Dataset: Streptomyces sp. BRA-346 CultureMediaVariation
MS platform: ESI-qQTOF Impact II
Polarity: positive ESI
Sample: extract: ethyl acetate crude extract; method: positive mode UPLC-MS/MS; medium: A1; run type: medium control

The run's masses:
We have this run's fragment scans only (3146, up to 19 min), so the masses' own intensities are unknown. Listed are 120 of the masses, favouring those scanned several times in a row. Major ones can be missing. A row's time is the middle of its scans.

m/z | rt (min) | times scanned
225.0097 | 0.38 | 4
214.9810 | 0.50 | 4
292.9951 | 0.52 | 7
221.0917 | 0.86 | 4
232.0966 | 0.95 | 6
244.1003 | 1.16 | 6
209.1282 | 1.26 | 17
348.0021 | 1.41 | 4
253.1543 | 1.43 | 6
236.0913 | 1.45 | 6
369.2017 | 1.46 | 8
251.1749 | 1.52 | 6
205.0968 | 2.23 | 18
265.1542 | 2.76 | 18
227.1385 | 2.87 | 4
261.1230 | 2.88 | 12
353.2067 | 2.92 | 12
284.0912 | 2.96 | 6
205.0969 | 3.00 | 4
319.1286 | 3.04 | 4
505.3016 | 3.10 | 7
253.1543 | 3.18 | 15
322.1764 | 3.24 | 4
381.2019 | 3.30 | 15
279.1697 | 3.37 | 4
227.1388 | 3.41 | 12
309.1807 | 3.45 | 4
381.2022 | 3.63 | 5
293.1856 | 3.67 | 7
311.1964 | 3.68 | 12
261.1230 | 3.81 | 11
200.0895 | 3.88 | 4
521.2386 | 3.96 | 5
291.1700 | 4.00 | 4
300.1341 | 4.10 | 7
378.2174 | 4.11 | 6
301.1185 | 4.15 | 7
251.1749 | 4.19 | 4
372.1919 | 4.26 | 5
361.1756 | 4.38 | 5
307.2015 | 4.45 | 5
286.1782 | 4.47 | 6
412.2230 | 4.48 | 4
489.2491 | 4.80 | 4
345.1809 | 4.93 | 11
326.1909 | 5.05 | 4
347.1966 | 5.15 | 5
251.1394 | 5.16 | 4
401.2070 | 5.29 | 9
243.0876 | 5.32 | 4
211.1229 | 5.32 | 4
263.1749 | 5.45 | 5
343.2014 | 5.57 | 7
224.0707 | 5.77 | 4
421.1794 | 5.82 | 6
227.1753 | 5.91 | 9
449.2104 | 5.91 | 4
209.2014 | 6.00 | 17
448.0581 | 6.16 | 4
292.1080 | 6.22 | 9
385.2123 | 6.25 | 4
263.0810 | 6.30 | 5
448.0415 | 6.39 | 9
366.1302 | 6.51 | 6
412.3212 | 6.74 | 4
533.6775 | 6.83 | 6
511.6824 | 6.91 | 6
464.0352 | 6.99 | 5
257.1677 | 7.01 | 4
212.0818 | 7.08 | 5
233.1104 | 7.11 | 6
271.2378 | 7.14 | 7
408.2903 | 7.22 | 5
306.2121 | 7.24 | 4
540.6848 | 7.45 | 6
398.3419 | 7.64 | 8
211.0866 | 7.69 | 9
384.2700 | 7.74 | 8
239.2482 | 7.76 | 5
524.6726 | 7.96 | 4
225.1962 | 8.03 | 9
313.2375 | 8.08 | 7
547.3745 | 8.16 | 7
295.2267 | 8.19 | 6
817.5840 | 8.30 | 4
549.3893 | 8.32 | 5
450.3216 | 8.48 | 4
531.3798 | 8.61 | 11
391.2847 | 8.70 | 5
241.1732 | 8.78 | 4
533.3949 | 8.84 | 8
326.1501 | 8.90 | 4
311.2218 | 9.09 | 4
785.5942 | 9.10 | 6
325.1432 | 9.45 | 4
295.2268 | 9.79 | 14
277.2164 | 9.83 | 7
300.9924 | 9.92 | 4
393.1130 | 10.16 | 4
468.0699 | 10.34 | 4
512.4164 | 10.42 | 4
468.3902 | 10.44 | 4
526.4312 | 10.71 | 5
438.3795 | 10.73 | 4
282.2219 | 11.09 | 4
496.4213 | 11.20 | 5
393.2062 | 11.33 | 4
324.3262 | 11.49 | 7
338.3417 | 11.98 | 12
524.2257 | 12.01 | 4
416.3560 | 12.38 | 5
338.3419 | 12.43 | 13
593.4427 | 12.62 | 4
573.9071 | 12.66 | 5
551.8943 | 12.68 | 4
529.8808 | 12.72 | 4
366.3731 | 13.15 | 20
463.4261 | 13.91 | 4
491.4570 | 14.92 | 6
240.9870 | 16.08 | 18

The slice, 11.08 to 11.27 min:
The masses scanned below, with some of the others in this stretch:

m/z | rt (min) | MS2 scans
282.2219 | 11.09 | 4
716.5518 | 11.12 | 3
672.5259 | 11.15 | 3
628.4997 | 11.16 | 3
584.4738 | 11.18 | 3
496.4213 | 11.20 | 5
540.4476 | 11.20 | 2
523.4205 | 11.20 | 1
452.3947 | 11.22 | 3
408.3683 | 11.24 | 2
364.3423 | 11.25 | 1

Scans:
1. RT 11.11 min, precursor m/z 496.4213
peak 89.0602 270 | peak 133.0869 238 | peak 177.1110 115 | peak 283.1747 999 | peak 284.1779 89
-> Ion C26H58NO7+, likely [M+NH4]+ of C26H54O7; structure open.
Annotated peaks:
- 283.1747 = C12H27O7+

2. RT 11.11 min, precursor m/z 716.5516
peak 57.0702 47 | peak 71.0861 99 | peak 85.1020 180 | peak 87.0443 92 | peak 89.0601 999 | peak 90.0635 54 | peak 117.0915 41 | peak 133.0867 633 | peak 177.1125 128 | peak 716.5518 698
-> Tentatively CCCCCCCCCCCCCCOCCOCCOCCOCCOCCOCCOCCOCCOCCOCCOCCO or a related isomer (C36H74O12, [M+NH4]+).
Annotated peaks:
- 57.0702 = C4H9+
- 71.0861 = C5H11+
- 85.1020 = C6H13+
- 87.0443 = C4H7O2+
- 89.0601 = C4H9O2+
- 117.0915 = C6H13O2+
- 133.0867 = C6H13O3+
- 177.1125 = C8H17O4+
- 716.5518 = precursor

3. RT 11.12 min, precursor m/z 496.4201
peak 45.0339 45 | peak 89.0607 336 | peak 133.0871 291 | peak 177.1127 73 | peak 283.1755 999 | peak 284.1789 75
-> Tentative composition C26H58NO7+.
Possible structures for C26H54O7 [M+NH4]+ (probability):
- 17% 3,6,9,12,15,18-Hexaoxadotriacontan-1-ol, CCCCCCCCCCCCCCOCCOCCOCCOCCOCCOCCO
- 7% CCCCCCCCCCCCC(C)OCCOCCOCCOCCOCCOCCO (in silico)
- 76% other
Annotated peaks:
- 45.0339 = C2H5O+
- 283.1755 = C12H27O7+

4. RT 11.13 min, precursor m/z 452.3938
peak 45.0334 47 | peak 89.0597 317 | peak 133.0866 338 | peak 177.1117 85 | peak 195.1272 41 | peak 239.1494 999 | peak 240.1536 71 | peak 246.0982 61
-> [M+NH4]+ of C24H50O6; probably CCCCCCCCCCCCCCOCCOCCOCCOCCOCCO or a near isomer.
Annotated peaks:
- 45.0334 = C2H5O+
- 239.1494 = C10H23O6+

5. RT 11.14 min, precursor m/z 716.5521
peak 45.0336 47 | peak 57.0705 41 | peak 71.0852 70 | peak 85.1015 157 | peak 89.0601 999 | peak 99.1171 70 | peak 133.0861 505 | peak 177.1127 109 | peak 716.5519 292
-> Tentatively CCCCCCCCCCCCCCOCCOCCOCCOCCOCCOCCOCCOCCOCCOCCOCCO or a related isomer (C36H74O12, [M+NH4]+). Class: Organooxygen compounds.
Annotated peaks:
- 45.0336 = C2H5O+
- 57.0705 = C4H9+
- 71.0852 = C5H11+
- 85.1015 = C6H13+
- 89.0601 = C4H9O2+
- 99.1171 = C7H15+
- 133.0861 = C6H13O3+
- 177.1127 = C8H17O4+
- 716.5519 = precursor

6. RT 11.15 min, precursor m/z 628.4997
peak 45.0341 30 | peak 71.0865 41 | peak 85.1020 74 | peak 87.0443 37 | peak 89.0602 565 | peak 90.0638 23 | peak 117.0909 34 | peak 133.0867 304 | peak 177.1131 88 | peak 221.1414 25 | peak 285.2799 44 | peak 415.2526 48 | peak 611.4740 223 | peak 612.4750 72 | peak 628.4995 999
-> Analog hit: Polidocanol | CCCCCCCCCCCCOCCOCCOCCOCCOCCOCCOCCOCCOCCO | [M+NH4]+ | delta +28.0313 | +C2H4. Ion C32H70NO10+, neutral C32H66O10. Reads as C2H4 more (chain two carbons longer, or two methyls). The formula is firmer than the structure.
Annotated peaks:
- 45.0341 = C2H5O+
- 71.0865 = C5H11+
- 85.1020 = C6H13+
- 87.0443 = C4H7O2+
- 89.0602 = C4H9O2+
- 117.0909 = C6H13O2+
- 133.0867 = C6H13O3+
- 177.1131 = C8H17O4+
- 285.2799 = C18H37O2+
- 611.4740 = C32H67O10+ (NH3 lost)
- 628.4995 = precursor

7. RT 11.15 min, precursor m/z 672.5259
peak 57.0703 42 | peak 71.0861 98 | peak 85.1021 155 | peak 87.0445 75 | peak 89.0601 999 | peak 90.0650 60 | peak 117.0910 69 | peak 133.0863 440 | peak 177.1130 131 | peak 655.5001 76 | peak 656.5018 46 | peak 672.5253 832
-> Tentatively CCCCCCCCCCCCCCOCCOCCOCCOCCOCCOCCOCCOCCOCCOCCO or a related isomer (C34H70O11, [M+NH4]+).
Annotated peaks:
- 57.0703 = C4H9+
- 71.0861 = C5H11+
- 85.1021 = C6H13+
- 87.0445 = C4H7O2+
- 89.0601 = C4H9O2+
- 117.0910 = C6H13O2+
- 133.0863 = C6H13O3+
- 177.1130 = C8H17O4+
- 655.5001 = C34H71O11+ (NH3 lost)
- 672.5253 = precursor

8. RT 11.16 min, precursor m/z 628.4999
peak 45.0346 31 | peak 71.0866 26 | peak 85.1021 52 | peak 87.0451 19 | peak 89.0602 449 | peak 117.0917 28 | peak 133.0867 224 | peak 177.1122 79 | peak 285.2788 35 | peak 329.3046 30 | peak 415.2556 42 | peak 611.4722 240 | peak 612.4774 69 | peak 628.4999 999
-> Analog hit: Polidocanol | CCCCCCCCCCCCOCCOCCOCCOCCOCCOCCOCCOCCOCCO | [M+NH4]+ | delta +28.0313 | +C2H4. Likely C32H66O10, observed as [M+NH4]+. Likely change: C2H4 more (chain two carbons longer, or two methyls). The scaffold is a hypothesis.
Annotated peaks:
- 45.0346 = C2H5O+
- 71.0866 = C5H11+
- 85.1021 = C6H13+
- 87.0451 = C4H7O2+
- 89.0602 = C4H9O2+
- 117.0917 = C6H13O2+
- 133.0867 = C6H13O3+
- 177.1122 = C8H17O4+
- 285.2788 = C18H37O2+
- 329.3046 = C20H41O3+
- 415.2556 = C18H39O10+
- 611.4722 = C32H67O10+ (NH3 lost)
- 628.4999 = precursor

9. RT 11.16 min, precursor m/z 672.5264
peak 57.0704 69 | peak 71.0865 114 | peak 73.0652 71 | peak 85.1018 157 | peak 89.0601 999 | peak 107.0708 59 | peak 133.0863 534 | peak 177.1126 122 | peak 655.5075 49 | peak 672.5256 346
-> Tentatively CCCCCCCCCCCCCCOCCOCCOCCOCCOCCOCCOCCOCCOCCOCCO or a related isomer (C34H70O11, [M+NH4]+). Class: Organooxygen compounds.
Annotated peaks:
- 57.0704 = C4H9+
- 71.0865 = C5H11+
- 73.0652 = C4H9O+
- 85.1018 = C6H13+
- 89.0601 = C4H9O2+
- 107.0708 = C4H11O3+
- 133.0863 = C6H13O3+
- 177.1126 = C8H17O4+
- 672.5256 = precursor

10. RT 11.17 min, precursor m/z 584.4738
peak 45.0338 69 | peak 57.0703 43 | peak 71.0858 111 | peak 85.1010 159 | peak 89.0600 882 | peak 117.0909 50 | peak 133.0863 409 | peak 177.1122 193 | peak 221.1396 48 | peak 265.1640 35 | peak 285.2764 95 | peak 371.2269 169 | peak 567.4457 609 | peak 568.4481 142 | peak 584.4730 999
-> Tentatively CCCCCCCCCCCCCCOCCOCCOCCOCCOCCOCCOCCOCCO or a related isomer (C30H62O9, [M+NH4]+).
Annotated peaks:
- 45.0338 = C2H5O+
- 57.0703 = C4H9+
- 71.0858 = C5H11+
- 85.1010 = C6H13+
- 89.0600 = C4H9O2+
- 117.0909 = C6H13O2+
- 133.0863 = C6H13O3+
- 177.1122 = C8H17O4+
- 221.1396 = C10H21O5+
- 265.1640 = C12H25O6+
- 371.2269 = C16H35O9+
- 567.4457 = C30H63O9+ (NH3 lost)
- 584.4730 = precursor

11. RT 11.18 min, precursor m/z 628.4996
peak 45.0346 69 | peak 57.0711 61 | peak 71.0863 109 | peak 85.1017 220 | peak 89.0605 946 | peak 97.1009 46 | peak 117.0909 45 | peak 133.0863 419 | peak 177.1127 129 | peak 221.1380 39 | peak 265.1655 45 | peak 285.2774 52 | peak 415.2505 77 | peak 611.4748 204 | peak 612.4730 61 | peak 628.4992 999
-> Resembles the [M+NH4]+ spectrum of Polidocanol (CCCCCCCCCCCCOCCOCCOCCOCCOCCOCCOCCOCCOCCO, m/z 600.4681); the precursor differs by +C2H4. Likely C32H66O10, observed as [M+NH4]+. Likely change: C2H4 more (chain two carbons longer, or two methyls). The formula is firmer than the structure.
Annotated peaks:
- 45.0346 = C2H5O+
- 71.0863 = C5H11+
- 85.1017 = C6H13+
- 89.0605 = C4H9O2+
- 97.1009 = C7H13+
- 117.0909 = C6H13O2+
- 133.0863 = C6H13O3+
- 177.1127 = C8H17O4+
- 221.1380 = C10H21O5+
- 265.1655 = C12H25O6+
- 611.4748 = C32H67O10+ (NH3 lost)
- 628.4992 = precursor

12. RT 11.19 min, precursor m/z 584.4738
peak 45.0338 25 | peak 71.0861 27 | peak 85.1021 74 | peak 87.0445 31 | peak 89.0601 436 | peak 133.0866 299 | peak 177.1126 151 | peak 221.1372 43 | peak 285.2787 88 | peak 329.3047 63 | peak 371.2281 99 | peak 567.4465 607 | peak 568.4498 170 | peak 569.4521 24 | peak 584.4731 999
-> Tentatively CCCCCCCCCCCCCCOCCOCCOCCOCCOCCOCCOCCOCCO or a related isomer (C30H62O9, [M+NH4]+).
Annotated peaks:
- 45.0338 = C2H5O+
- 71.0861 = C5H11+
- 85.1021 = C6H13+
- 87.0445 = C4H7O2+
- 89.0601 = C4H9O2+
- 133.0866 = C6H13O3+
- 177.1126 = C8H17O4+
- 285.2787 = C18H37O2+
- 371.2281 = C16H35O9+
- 567.4465 = C30H63O9+ (NH3 lost)
- 584.4731 = precursor

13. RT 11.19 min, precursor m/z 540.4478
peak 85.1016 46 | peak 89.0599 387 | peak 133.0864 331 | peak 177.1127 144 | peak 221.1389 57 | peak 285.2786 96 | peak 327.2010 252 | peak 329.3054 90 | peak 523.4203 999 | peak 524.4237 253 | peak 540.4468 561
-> Ion C28H62NO8+, likely [M+NH4]+ of C28H58O8; structure open. Class: Organooxygen compounds.
Possible structures for C28H58O8 [M+NH4]+ (probability):
- 52% CCCCCCCCCCCCCCOCCOCCOCCOCCOCCOCCOCCO
- 48% other
Annotated peaks:
- 85.1016 = C6H13+
- 285.2786 = C18H37O2+
- 327.2010 = C14H31O8+
- 523.4203 = C28H59O8+ (NH3 lost)
- 540.4468 = precursor

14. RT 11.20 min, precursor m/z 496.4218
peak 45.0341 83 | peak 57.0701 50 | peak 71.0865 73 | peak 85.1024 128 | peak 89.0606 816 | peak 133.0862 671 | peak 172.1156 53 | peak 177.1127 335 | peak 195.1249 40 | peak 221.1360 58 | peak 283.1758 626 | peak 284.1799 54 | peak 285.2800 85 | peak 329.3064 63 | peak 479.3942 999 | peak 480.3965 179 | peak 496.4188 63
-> Tentatively 3,6,9,12,15,18-Hexaoxadotriacontan-1-ol, CCCCCCCCCCCCCCOCCOCCOCCOCCOCCOCCO or a related isomer (C26H54O7, [M+NH4]+).
Annotated peaks:
- 45.0341 = C2H5O+
- 57.0701 = C4H9+
- 71.0865 = C5H11+
- 85.1024 = C6H13+
- 283.1758 = C12H27O7+
- 479.3942 = C26H55O7+ (NH3 lost)
- 496.4188 = precursor

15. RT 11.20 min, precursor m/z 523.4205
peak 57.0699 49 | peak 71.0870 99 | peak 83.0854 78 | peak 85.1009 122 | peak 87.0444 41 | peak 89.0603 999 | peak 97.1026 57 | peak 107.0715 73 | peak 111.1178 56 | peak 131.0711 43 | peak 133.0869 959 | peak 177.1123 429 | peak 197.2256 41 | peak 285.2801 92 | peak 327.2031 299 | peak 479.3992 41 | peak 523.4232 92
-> Comes out with scan 13, and the two masses fit one molecule, C28H58O8, as [M+NH4]+ there and [M+H]+ here. That would make the ion C28H59O8+.
Possible structures for C28H58O8 [M+H]+ (probability):
- 47% CCCCCCCCCCCCCCOCCOCCOCCOCCOCCOCCOCCO
- 53% other
Annotated peaks:
- 57.0699 = C4H9+
- 83.0854 = C6H11+
- 85.1009 = C6H13+
- 87.0444 = C4H7O2+
- 107.0715 = C4H11O3+
- 111.1178 = C8H15+
- 131.0711 = C6H11O3+
- 285.2801 = C18H37O2+
- 327.2031 = C14H31O8+
- 523.4232 = precursor

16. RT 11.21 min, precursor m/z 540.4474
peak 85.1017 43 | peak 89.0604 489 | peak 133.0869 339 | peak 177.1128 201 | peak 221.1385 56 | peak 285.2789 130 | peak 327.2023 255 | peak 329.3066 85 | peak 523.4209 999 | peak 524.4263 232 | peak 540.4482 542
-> Ion C28H62NO8+, likely [M+NH4]+ of C28H58O8; structure open.
Possible structures for C28H58O8 [M+NH4]+ (probability):
- 52% CCCCCCCCCCCCCCOCCOCCOCCOCCOCCOCCOCCO
- 48% other
Annotated peaks:
- 85.1017 = C6H13+
- 285.2789 = C18H37O2+
- 327.2023 = C14H31O8+
- 523.4209 = C28H59O8+ (NH3 lost)
- 540.4482 = precursor

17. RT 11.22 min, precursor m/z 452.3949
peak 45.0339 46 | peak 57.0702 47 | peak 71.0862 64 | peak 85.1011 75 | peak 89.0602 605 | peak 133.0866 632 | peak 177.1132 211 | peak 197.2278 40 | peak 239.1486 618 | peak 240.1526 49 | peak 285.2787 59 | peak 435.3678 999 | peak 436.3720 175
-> Tentatively CCCCCCCCCCCCCCOCCOCCOCCOCCOCCO or a related isomer (C24H50O6, [M+NH4]+).
Annotated peaks:
- 45.0339 = C2H5O+
- 57.0702 = C4H9+
- 71.0862 = C5H11+
- 85.1011 = C6H13+
- 197.2278 = C14H29+
- 239.1486 = C10H23O6+
- 435.3678 = C24H51O6+ (NH3 lost)

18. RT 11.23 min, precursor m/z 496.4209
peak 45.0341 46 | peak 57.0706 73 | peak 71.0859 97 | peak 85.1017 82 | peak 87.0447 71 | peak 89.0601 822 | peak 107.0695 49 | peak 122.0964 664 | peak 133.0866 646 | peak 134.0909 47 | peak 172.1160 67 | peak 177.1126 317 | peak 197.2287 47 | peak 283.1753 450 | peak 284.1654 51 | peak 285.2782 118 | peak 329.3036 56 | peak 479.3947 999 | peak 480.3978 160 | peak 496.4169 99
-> Ion formula C26H58NO7+; adduct and structure open. Class: Organooxygen compounds.
Annotated peaks:
- 45.0341 = C2H5O+
- 57.0706 = C4H9+
- 71.0859 = C5H11+
- 85.1017 = C6H13+
- 87.0447 = C4H7O2+
- 283.1753 = C12H27O7+
- 479.3947 = C26H55O7+ (NH3 lost)
- 496.4169 = precursor

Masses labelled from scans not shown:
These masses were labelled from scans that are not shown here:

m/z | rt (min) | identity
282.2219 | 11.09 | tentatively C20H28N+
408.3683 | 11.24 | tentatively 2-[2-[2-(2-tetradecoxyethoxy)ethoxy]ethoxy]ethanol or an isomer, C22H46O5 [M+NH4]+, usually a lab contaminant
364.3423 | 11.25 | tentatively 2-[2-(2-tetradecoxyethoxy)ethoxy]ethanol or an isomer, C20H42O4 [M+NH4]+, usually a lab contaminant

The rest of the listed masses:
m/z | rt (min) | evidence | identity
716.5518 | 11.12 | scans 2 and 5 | tentatively CCCCCCCCCCCCCCOCCOCCOCCOCCOCCOCCOCCOCCOCCOCCOCCO or an isomer, C36H74O12 [M+NH4]+, usually a lab contaminant
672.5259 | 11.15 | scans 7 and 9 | tentatively CCCCCCCCCCCCCCOCCOCCOCCOCCOCCOCCOCCOCCOCCOCCO or an isomer, C34H70O11 [M+NH4]+, usually a lab contaminant
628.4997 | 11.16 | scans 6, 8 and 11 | probably C32H66O10 [M+NH4]+, in a PEG-type series, so probably a contaminant
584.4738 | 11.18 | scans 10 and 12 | tentatively CCCCCCCCCCCCCCOCCOCCOCCOCCOCCOCCOCCOCCO or an isomer, C30H62O9 [M+NH4]+, usually a lab contaminant
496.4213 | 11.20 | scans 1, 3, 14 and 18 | tentatively 3,6,9,12,15,18-Hexaoxadotriacontan-1-ol or an isomer, C26H54O7 [M+NH4]+, usually a lab contaminant
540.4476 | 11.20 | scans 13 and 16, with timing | probably [M+NH4]+ of the molecule that gives 523.4205 (C28H58O8)
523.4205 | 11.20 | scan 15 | probably C28H58O8 [M+H]+
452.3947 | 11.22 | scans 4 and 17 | likely CCCCCCCCCCCCCCOCCOCCOCCOCCOCCO or an isomer, C24H50O6 [M+NH4]+, usually a lab contaminant

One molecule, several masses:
- At 11.20 min, 2 masses probably come from one molecule, C28H58O8: 523.4205 [M+H]+ and 540.4476 [M+NH4]+.